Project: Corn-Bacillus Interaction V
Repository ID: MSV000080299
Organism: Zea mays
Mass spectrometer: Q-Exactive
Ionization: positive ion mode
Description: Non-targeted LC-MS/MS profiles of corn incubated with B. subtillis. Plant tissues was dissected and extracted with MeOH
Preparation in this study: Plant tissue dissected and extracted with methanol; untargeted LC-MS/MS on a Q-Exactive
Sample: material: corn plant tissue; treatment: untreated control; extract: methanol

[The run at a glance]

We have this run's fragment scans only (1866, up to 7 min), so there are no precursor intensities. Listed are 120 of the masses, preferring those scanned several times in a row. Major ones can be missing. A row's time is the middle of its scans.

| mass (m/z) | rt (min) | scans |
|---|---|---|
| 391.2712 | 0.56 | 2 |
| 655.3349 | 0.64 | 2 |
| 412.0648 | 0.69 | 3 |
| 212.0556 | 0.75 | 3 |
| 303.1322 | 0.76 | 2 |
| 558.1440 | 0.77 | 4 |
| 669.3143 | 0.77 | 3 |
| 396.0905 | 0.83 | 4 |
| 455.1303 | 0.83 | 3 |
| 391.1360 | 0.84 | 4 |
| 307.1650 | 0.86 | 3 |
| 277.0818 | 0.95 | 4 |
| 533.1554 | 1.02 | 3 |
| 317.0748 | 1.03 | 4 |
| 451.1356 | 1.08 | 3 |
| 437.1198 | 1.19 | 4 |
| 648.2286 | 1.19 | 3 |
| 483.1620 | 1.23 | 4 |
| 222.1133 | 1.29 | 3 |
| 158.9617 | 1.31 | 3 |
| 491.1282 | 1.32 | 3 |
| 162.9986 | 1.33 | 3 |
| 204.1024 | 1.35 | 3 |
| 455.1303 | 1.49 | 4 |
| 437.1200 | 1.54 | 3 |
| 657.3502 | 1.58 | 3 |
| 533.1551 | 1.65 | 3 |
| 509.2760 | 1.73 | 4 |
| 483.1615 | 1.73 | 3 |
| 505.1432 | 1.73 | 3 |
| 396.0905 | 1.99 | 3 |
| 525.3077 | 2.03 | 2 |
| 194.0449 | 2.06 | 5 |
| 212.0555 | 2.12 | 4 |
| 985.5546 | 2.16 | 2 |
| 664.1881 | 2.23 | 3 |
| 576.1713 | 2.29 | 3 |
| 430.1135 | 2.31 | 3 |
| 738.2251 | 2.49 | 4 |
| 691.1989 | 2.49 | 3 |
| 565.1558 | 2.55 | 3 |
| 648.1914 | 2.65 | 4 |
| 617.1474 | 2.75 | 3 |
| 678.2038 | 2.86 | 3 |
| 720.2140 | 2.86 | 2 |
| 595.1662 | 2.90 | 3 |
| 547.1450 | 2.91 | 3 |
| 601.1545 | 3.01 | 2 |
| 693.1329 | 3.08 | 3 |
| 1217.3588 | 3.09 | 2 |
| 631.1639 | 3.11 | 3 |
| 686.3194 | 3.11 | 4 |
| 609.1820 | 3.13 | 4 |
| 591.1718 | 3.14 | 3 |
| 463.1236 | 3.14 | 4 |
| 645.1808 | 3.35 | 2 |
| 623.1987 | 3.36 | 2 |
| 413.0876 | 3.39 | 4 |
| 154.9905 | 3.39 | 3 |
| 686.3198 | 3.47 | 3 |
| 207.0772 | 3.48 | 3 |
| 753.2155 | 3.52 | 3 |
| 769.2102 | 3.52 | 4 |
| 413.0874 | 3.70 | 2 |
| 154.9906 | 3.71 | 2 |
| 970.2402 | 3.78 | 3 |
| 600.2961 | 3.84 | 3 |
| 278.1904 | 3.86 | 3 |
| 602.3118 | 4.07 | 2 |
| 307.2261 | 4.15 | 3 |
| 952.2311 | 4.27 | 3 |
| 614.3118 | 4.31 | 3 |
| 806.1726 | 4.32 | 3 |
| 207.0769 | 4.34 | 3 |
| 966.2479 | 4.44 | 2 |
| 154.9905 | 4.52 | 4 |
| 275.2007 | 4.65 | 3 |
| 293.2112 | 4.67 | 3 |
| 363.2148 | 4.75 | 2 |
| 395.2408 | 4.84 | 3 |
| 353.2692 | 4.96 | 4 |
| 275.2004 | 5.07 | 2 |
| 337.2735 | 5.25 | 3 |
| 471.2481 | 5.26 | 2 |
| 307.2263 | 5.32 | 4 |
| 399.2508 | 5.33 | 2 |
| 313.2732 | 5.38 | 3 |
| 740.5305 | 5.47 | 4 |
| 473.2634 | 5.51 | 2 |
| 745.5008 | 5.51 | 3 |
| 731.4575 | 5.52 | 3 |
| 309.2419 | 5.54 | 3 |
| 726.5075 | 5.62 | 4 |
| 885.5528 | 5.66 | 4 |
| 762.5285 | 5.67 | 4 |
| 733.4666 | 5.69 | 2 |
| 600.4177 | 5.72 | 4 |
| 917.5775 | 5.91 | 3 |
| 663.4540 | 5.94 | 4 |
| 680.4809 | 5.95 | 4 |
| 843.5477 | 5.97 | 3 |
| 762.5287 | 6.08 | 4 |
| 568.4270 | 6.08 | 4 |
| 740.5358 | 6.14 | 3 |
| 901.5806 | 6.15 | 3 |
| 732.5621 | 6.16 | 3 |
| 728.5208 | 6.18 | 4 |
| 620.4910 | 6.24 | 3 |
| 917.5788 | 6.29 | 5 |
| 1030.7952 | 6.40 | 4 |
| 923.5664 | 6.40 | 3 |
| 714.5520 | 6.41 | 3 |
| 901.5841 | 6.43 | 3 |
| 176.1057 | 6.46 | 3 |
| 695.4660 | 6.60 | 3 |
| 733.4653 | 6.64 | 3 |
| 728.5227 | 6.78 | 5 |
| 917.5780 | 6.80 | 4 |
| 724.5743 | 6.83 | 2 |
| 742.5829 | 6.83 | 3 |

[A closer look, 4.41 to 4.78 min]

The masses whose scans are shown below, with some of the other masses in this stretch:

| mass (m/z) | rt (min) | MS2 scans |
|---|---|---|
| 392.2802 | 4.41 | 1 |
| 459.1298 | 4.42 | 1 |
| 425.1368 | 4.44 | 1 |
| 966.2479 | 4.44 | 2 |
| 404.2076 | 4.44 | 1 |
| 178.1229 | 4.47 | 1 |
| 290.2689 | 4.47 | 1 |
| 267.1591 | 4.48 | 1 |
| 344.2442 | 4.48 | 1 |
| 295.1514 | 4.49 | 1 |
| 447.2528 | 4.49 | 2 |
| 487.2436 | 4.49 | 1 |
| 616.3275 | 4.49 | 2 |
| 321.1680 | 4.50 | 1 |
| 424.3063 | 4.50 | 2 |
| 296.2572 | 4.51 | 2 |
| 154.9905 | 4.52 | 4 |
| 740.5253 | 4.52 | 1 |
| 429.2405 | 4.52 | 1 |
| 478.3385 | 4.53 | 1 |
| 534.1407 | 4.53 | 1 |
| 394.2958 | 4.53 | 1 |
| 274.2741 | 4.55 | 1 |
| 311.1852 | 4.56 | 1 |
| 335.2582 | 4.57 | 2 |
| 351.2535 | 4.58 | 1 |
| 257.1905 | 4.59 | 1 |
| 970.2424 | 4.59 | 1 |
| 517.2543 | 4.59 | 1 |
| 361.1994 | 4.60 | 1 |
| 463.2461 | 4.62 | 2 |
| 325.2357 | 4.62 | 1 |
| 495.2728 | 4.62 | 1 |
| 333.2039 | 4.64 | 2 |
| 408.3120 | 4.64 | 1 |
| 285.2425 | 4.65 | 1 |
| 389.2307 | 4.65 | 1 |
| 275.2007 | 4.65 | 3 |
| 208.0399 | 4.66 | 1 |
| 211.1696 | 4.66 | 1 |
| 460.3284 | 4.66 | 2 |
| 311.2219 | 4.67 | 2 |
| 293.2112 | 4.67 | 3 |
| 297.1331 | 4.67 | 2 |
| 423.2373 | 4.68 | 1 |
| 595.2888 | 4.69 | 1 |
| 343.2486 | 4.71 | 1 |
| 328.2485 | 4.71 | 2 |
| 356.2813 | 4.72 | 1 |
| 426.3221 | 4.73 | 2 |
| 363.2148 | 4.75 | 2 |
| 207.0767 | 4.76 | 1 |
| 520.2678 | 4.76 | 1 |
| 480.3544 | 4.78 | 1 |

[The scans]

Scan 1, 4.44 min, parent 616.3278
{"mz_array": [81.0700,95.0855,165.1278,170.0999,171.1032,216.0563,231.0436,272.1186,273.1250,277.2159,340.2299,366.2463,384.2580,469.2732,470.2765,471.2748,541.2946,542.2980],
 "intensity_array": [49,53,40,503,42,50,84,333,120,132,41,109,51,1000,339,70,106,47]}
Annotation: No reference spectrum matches. No formula scored well. Neutral losses: C2H5NO2 to 541.2946. By mass alone: 95.0855 C7H11+.

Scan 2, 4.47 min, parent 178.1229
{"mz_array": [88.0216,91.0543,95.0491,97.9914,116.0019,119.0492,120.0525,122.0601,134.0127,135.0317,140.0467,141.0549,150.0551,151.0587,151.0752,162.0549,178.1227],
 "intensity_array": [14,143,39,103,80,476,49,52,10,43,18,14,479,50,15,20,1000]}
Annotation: The ion is C11H16NO+.

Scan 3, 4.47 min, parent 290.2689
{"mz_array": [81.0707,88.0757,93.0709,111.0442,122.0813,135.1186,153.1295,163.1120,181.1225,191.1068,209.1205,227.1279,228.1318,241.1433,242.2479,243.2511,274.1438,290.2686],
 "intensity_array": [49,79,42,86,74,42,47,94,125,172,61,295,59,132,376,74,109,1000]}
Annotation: Best ion formula, uncertain: C16H36NO3+.

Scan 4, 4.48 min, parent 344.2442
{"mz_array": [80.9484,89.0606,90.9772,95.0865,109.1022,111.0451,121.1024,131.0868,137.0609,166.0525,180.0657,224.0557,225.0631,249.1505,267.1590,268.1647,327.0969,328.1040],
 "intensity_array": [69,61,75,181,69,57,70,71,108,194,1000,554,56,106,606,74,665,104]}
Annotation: Best ion formula, uncertain: C18H34NO5+. This scan alone may not settle the call.
Peaks: 95.0865 C7H11+; 109.1022 C8H13+; 111.0451 C6H7O2+; 180.0657 C9H10NO3+; 267.1590 C15H23O4+

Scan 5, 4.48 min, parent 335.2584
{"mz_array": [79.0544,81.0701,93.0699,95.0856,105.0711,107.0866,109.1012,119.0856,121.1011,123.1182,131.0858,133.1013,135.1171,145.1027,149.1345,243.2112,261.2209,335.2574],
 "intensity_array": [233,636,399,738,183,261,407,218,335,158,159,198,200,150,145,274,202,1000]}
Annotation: A weak lead: MG 18:3, C21H36O4, [M+H-H2O]+.
Peaks: 79.0544 C6H7+; 81.0701 C6H9+; 93.0699 C7H9+; 95.0856 C7H11+; 109.1012 C8H13+; 119.0856 C9H11+; 121.1011 C9H13+; 131.0858 C10H11+; 133.1013 C10H13+; 135.1171 C10H15+; 243.2112 C18H27+ (loss of C3H8O3); 261.2209 C18H29O+ (loss of C3H6O2); 335.2574 C21H35O3+ (precursor)

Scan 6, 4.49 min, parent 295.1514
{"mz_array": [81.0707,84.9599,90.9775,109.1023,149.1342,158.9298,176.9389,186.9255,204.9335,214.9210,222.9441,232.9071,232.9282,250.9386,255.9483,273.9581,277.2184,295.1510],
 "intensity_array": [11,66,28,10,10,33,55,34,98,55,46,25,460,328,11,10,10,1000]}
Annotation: Likely formula C14H24O5 ([M+Na]+, ion C14H24NaO5+).

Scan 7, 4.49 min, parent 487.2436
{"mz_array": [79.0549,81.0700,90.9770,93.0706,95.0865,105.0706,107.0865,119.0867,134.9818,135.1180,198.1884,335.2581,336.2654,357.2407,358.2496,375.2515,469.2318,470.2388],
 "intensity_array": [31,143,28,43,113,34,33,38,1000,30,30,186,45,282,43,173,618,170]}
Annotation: Best ion formula, uncertain: C22H41NaO8P+.
Peaks: 81.0700 C6H9+; 93.0706 C7H9+; 95.0865 C7H11+; 134.9818 CH5NaO4P+; 335.2581 C21H35O3+; 375.2515 C21H36NaO4+ (loss of CH5O4P); 469.2318 C22H39NaO7P+ (loss of H2O)

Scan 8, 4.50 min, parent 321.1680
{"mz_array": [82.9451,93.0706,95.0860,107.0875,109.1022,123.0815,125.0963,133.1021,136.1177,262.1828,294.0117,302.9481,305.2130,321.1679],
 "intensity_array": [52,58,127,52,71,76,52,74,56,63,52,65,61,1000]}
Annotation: Best ion formula, uncertain: C18H25O5+. This ion alone may not settle the call.

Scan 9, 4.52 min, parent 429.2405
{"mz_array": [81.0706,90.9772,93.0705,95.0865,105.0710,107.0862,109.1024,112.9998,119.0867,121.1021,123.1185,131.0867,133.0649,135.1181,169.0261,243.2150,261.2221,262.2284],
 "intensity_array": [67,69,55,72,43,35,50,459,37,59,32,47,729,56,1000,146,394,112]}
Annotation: Tentatively Nandrolone phenpropionate, CC12CCC3C4CCC(=O)C=C4CCC3C1CCC2OC(=O)CCc1ccccc1 or a related isomer (C27H34O3, [M+Na]+). This ion alone may not settle the call.
Peaks: 81.0706 C6H9+; 93.0705 C7H9+; 95.0865 C7H11+; 121.1021 C9H13+; 133.0649 C9H9O+; 169.0261 C9H6NaO2+; 261.2221 C18H29O+ (loss of C9H5NaO2)

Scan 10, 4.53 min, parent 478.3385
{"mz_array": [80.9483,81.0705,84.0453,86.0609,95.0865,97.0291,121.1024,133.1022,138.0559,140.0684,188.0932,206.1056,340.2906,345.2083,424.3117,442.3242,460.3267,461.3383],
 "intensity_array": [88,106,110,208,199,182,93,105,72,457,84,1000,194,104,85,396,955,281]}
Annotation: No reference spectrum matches. No formula scored well. Neutral losses: H2O to 460.3267. By mass alone: 97.0291 C5H5O2+, 81.0705 C6H9+.

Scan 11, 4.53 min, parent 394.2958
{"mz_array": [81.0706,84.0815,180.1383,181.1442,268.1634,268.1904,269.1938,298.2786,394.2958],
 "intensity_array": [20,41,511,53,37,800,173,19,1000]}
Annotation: Best ion formula, uncertain: C23H40NO4+. This scan alone may not settle the call.
Peaks: 84.0815 C5H10N+; 180.1383 C11H18NO+; 268.1904 C15H26NO3+ (loss of C8H14O); 394.2958 C23H40NO4+ (precursor)

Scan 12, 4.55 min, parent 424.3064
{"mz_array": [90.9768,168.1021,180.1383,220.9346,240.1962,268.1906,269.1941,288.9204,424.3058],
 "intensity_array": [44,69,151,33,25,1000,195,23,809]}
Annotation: Best ion formula, uncertain: C24H42NO5+.
Peaks: 168.1021 C9H14NO2+; 180.1383 C11H18NO+; 268.1906 C15H26NO3+ (loss of C9H16O2); 424.3058 C24H42NO5+ (precursor)

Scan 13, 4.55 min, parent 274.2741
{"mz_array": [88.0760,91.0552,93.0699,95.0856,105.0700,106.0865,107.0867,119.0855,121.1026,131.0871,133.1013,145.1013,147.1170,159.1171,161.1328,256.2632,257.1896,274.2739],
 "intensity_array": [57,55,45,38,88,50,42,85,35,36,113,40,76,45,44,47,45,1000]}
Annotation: The ion is C16H36NO2+.

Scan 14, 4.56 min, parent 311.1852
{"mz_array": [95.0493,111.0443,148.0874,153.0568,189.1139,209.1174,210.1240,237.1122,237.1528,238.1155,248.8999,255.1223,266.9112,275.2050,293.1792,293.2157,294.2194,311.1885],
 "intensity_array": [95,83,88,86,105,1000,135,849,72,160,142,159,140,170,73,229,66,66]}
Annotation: Best ion formula, uncertain: C17H27O5+.
Peaks: 95.0493 C6H7O+; 111.0443 C6H7O2+; 209.1174 C12H17O3+ (loss of C5H10O2); 237.1122 C13H17O4+ (loss of C4H10O); 255.1223 C13H19O5+ (loss of C4H8); 311.1885 C17H27O5+ (precursor)

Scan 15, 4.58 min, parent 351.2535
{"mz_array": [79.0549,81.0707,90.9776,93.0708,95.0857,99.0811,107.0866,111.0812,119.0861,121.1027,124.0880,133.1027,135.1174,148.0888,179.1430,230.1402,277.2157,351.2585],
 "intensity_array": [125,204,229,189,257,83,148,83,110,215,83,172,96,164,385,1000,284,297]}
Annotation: Best ion formula, uncertain: C21H35O4+. This scan alone may not settle the call.

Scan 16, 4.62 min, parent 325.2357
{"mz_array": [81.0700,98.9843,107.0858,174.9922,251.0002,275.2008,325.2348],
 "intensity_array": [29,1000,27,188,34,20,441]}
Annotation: Best ion formula, uncertain: C19H33O4+. This scan alone may not settle the call. Much of the strong signal is not assigned to this ion.

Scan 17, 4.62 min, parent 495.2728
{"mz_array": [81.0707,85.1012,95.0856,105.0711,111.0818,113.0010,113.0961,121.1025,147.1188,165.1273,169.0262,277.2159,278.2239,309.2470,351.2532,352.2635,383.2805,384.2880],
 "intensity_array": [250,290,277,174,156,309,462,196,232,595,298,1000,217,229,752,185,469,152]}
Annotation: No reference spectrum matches. No formula scored well. By mass alone: 95.0856 C7H11+, 85.1012 C6H13+, 81.0707 C6H9+.

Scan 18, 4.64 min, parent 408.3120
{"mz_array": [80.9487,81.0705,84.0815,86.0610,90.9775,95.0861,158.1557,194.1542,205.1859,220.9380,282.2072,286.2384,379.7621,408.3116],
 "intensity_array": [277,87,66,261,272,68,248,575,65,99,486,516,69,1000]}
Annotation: Best ion formula, uncertain: C24H42NO4+.
Peaks: 81.0705 C6H9+; 84.0815 C5H10N+; 86.0610 C4H8NO+; 95.0861 C7H11+; 194.1542 C12H20NO+; 282.2072 C16H28NO3+ (loss of C8H14O); 286.2384 C16H32NO3+ (loss of C8H10O); 408.3116 C24H42NO4+ (precursor)

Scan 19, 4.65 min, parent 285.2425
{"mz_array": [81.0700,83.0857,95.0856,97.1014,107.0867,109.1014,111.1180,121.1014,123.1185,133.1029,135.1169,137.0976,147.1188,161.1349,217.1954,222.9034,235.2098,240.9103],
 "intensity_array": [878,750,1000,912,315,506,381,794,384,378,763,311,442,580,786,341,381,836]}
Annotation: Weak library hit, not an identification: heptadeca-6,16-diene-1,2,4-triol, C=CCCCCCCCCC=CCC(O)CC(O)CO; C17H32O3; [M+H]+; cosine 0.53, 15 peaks. Candidate ion formulas, none certain: C17H33O3+, score 0.39. By mass alone: 109.1014 C8H13+, 97.1014 C7H13+, 95.0856 C7H11+, 83.0857 C6H11+, 81.0700 C6H9+.

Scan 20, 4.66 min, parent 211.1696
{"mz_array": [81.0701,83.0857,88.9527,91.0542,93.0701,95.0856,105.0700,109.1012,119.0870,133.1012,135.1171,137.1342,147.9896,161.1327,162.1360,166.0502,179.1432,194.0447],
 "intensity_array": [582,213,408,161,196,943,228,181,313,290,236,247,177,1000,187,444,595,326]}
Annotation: A weak lead: FA 12:2 methyl ester, C13H22O2, [M+H]+.
Peaks: 81.0701 C6H9+ (loss of C7H14O2); 83.0857 C6H11+ (loss of C7H12O2); 91.0542 C7H7+; 93.0701 C7H9+ (loss of C6H14O2); 95.0856 C7H11+ (loss of C6H12O2); 105.0700 C8H9+; 109.1012 C8H13+ (loss of C5H10O2); 133.1012 C10H13+; 135.1171 C10H15+ (loss of C3H8O2); 161.1327 C12H17+; 179.1432 C12H19O+ (loss of CH4O)

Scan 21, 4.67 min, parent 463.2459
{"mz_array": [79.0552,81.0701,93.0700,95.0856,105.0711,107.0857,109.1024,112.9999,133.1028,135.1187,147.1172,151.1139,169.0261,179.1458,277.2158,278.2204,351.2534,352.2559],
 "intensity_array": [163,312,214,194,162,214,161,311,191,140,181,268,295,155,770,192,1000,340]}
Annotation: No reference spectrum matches. No formula scored well. By mass alone: 147.1172 C11H15+, 107.0857 C8H11+, 95.0856 C7H11+, 93.0700 C7H9+, 81.0701 C6H9+.

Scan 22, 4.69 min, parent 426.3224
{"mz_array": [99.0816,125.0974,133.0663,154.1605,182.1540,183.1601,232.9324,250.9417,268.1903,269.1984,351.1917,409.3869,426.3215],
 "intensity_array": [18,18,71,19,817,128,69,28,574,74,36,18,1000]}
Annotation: Best ion formula, uncertain: C24H44NO5+. This ion alone may not settle the call.
Peaks: 182.1540 C11H20NO+; 268.1903 C15H26NO3+ (loss of C9H18O2); 426.3215 C24H44NO5+ (precursor)

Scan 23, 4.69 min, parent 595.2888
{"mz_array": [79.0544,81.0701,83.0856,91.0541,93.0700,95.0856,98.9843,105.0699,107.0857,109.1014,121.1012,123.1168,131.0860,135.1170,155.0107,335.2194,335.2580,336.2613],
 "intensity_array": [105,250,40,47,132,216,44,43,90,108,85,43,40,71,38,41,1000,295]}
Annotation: Probably LPI 18:3, C27H47O12P, as [M+H]+.
Peaks: 79.0544 C6H7+; 81.0701 C6H9+; 91.0541 C7H7+; 93.0700 C7H9+; 95.0856 C7H11+; 98.9843 H4O4P+; 105.0699 C8H9+; 107.0857 C8H11+; 109.1014 C8H13+; 121.1012 C9H13+; 123.1168 C9H15+; 131.0860 C10H11+; 135.1170 C10H15+; 335.2580 C21H35O3+

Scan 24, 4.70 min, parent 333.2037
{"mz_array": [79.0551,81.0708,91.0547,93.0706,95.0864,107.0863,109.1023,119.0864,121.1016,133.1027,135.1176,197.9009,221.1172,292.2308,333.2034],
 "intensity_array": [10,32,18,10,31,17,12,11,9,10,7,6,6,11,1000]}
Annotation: Best ion formula, uncertain: C18H30NaO4+.
Peaks: 79.0551 C6H7+; 81.0708 C6H9+; 91.0547 C7H7+; 93.0706 C7H9+; 95.0864 C7H11+; 107.0863 C8H11+; 119.0864 C9H11+; 121.1016 C9H13+; 135.1176 C10H15+ (loss of C8H15NaO4); 221.1172 C13H17O3+; 333.2034 C18H30NaO4+ (precursor)

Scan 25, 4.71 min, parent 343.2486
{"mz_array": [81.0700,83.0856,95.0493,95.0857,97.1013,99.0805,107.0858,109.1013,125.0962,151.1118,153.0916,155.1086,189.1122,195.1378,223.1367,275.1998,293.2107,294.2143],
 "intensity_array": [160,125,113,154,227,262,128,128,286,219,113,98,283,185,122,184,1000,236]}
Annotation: A weak lead: FA 18:2;O3 methyl ester, C19H34O5, [M+H]+.
Peaks: 81.0700 C6H9+; 83.0856 C6H11+; 95.0493 C6H7O+; 95.0857 C7H11+; 97.1013 C7H13+; 99.0805 C6H11O+; 107.0858 C8H11+; 109.1013 C8H13+; 125.0962 C8H13O+; 151.1118 C10H15O+ (loss of C9H20O4); 153.0916 C9H13O2+ (loss of C10H22O3); 189.1122 C9H17O4+ (loss of C10H18O); 195.1378 C12H19O2+ (loss of C7H16O3); 275.1998 C18H27O2+; 293.2107 C18H29O3+

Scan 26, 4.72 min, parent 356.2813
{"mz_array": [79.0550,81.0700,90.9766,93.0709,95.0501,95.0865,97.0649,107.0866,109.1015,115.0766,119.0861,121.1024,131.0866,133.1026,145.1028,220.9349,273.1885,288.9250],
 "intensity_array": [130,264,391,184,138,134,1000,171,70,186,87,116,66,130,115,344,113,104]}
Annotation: Likely formula C20H34O4 ([M+NH4]+, ion C20H38NO4+). This scan alone may not settle the call.
Peaks: 79.0550 C6H7+; 81.0700 C6H9+; 93.0709 C7H9+; 95.0501 C6H7O+; 95.0865 C7H11+; 97.0649 C6H9O+; 107.0866 C8H11+; 109.1015 C8H13+; 119.0861 C9H11+

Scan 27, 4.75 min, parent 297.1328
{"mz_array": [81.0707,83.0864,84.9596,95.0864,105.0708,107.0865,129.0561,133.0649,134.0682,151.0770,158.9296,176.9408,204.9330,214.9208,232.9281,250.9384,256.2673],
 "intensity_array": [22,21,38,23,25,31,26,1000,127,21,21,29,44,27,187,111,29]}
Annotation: Likely formula C15H20O6 ([M+H]+, ion C15H21O6+).
Peaks: 133.0649 C9H9O+ (loss of C6H12O5)

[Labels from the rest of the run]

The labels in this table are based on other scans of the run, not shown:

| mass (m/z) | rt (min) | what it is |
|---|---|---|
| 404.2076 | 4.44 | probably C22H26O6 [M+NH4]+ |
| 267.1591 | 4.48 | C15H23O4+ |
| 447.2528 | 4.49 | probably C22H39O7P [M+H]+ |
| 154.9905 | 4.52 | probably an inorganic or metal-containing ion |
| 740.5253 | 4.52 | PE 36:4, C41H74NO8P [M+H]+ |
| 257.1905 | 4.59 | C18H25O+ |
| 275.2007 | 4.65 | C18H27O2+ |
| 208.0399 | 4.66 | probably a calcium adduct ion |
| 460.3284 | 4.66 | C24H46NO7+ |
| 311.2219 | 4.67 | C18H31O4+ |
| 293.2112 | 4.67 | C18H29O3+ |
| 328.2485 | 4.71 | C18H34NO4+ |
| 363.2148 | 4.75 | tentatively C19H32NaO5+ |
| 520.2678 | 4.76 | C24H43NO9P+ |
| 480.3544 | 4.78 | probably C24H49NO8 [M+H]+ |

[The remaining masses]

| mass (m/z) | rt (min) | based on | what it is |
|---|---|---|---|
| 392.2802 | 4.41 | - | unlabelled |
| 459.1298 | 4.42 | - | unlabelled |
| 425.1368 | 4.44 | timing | probably [M+K]+ of the molecule that gives 404.2076 (C22H26O6) |
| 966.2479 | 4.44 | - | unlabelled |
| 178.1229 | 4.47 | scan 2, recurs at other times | probably C11H16NO+ (perhaps background, or a peak's tail) |
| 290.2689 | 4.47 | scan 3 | tentatively C16H36NO3+ |
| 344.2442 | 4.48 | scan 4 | tentatively C18H34NO5+ |
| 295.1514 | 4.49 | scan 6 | probably C14H24O5 [M+Na]+ |
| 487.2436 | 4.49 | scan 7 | tentatively C22H41NaO8P+ |
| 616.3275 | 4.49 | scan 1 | unlabelled |
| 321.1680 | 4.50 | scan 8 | tentatively C18H25O5+ |
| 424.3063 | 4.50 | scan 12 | tentatively C24H42NO5+ |
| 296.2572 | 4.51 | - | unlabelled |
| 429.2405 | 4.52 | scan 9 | tentatively Nandrolone phenpropionate or an isomer, C27H34O3 [M+Na]+ |
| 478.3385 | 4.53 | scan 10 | unlabelled |
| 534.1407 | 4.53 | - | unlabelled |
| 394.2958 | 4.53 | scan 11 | tentatively C23H40NO4+ |
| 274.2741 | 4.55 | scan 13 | probably C16H36NO2+ |
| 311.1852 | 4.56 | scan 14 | tentatively C17H27O5+ |
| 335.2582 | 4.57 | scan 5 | tentatively MG 18:3, C21H36O4 [M+H-H2O]+ |
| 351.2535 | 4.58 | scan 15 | tentatively C21H35O4+ |
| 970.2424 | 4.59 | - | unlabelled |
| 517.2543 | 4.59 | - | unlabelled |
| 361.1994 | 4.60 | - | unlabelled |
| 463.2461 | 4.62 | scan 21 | unlabelled |
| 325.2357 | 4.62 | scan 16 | tentatively C19H33O4+ (the spectrum may be mixed) |
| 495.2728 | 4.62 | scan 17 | unlabelled |
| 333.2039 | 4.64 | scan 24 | tentatively C18H30NaO4+ |
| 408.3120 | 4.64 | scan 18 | tentatively C24H42NO4+ |
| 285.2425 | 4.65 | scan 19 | unlabelled |
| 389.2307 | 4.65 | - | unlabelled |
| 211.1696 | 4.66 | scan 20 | tentatively FA 12:2 methyl ester, C13H22O2 [M+H]+ |
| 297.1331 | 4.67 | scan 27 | probably C15H20O6 [M+H]+ |
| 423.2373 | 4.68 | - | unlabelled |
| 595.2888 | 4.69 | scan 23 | likely LPI 18:3, C27H47O12P [M+H]+ |
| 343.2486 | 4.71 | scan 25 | tentatively FA 18:2;O3 methyl ester, C19H34O5 [M+H]+ |
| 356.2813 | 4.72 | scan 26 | probably C20H34O4 [M+NH4]+ |
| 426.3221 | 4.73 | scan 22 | tentatively C24H44NO5+ |
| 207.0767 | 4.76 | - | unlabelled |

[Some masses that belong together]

- At 4.44 min, 2 masses probably come from one molecule, C22H26O6: 404.2076 [M+NH4]+ and 425.1368 [M+K]+.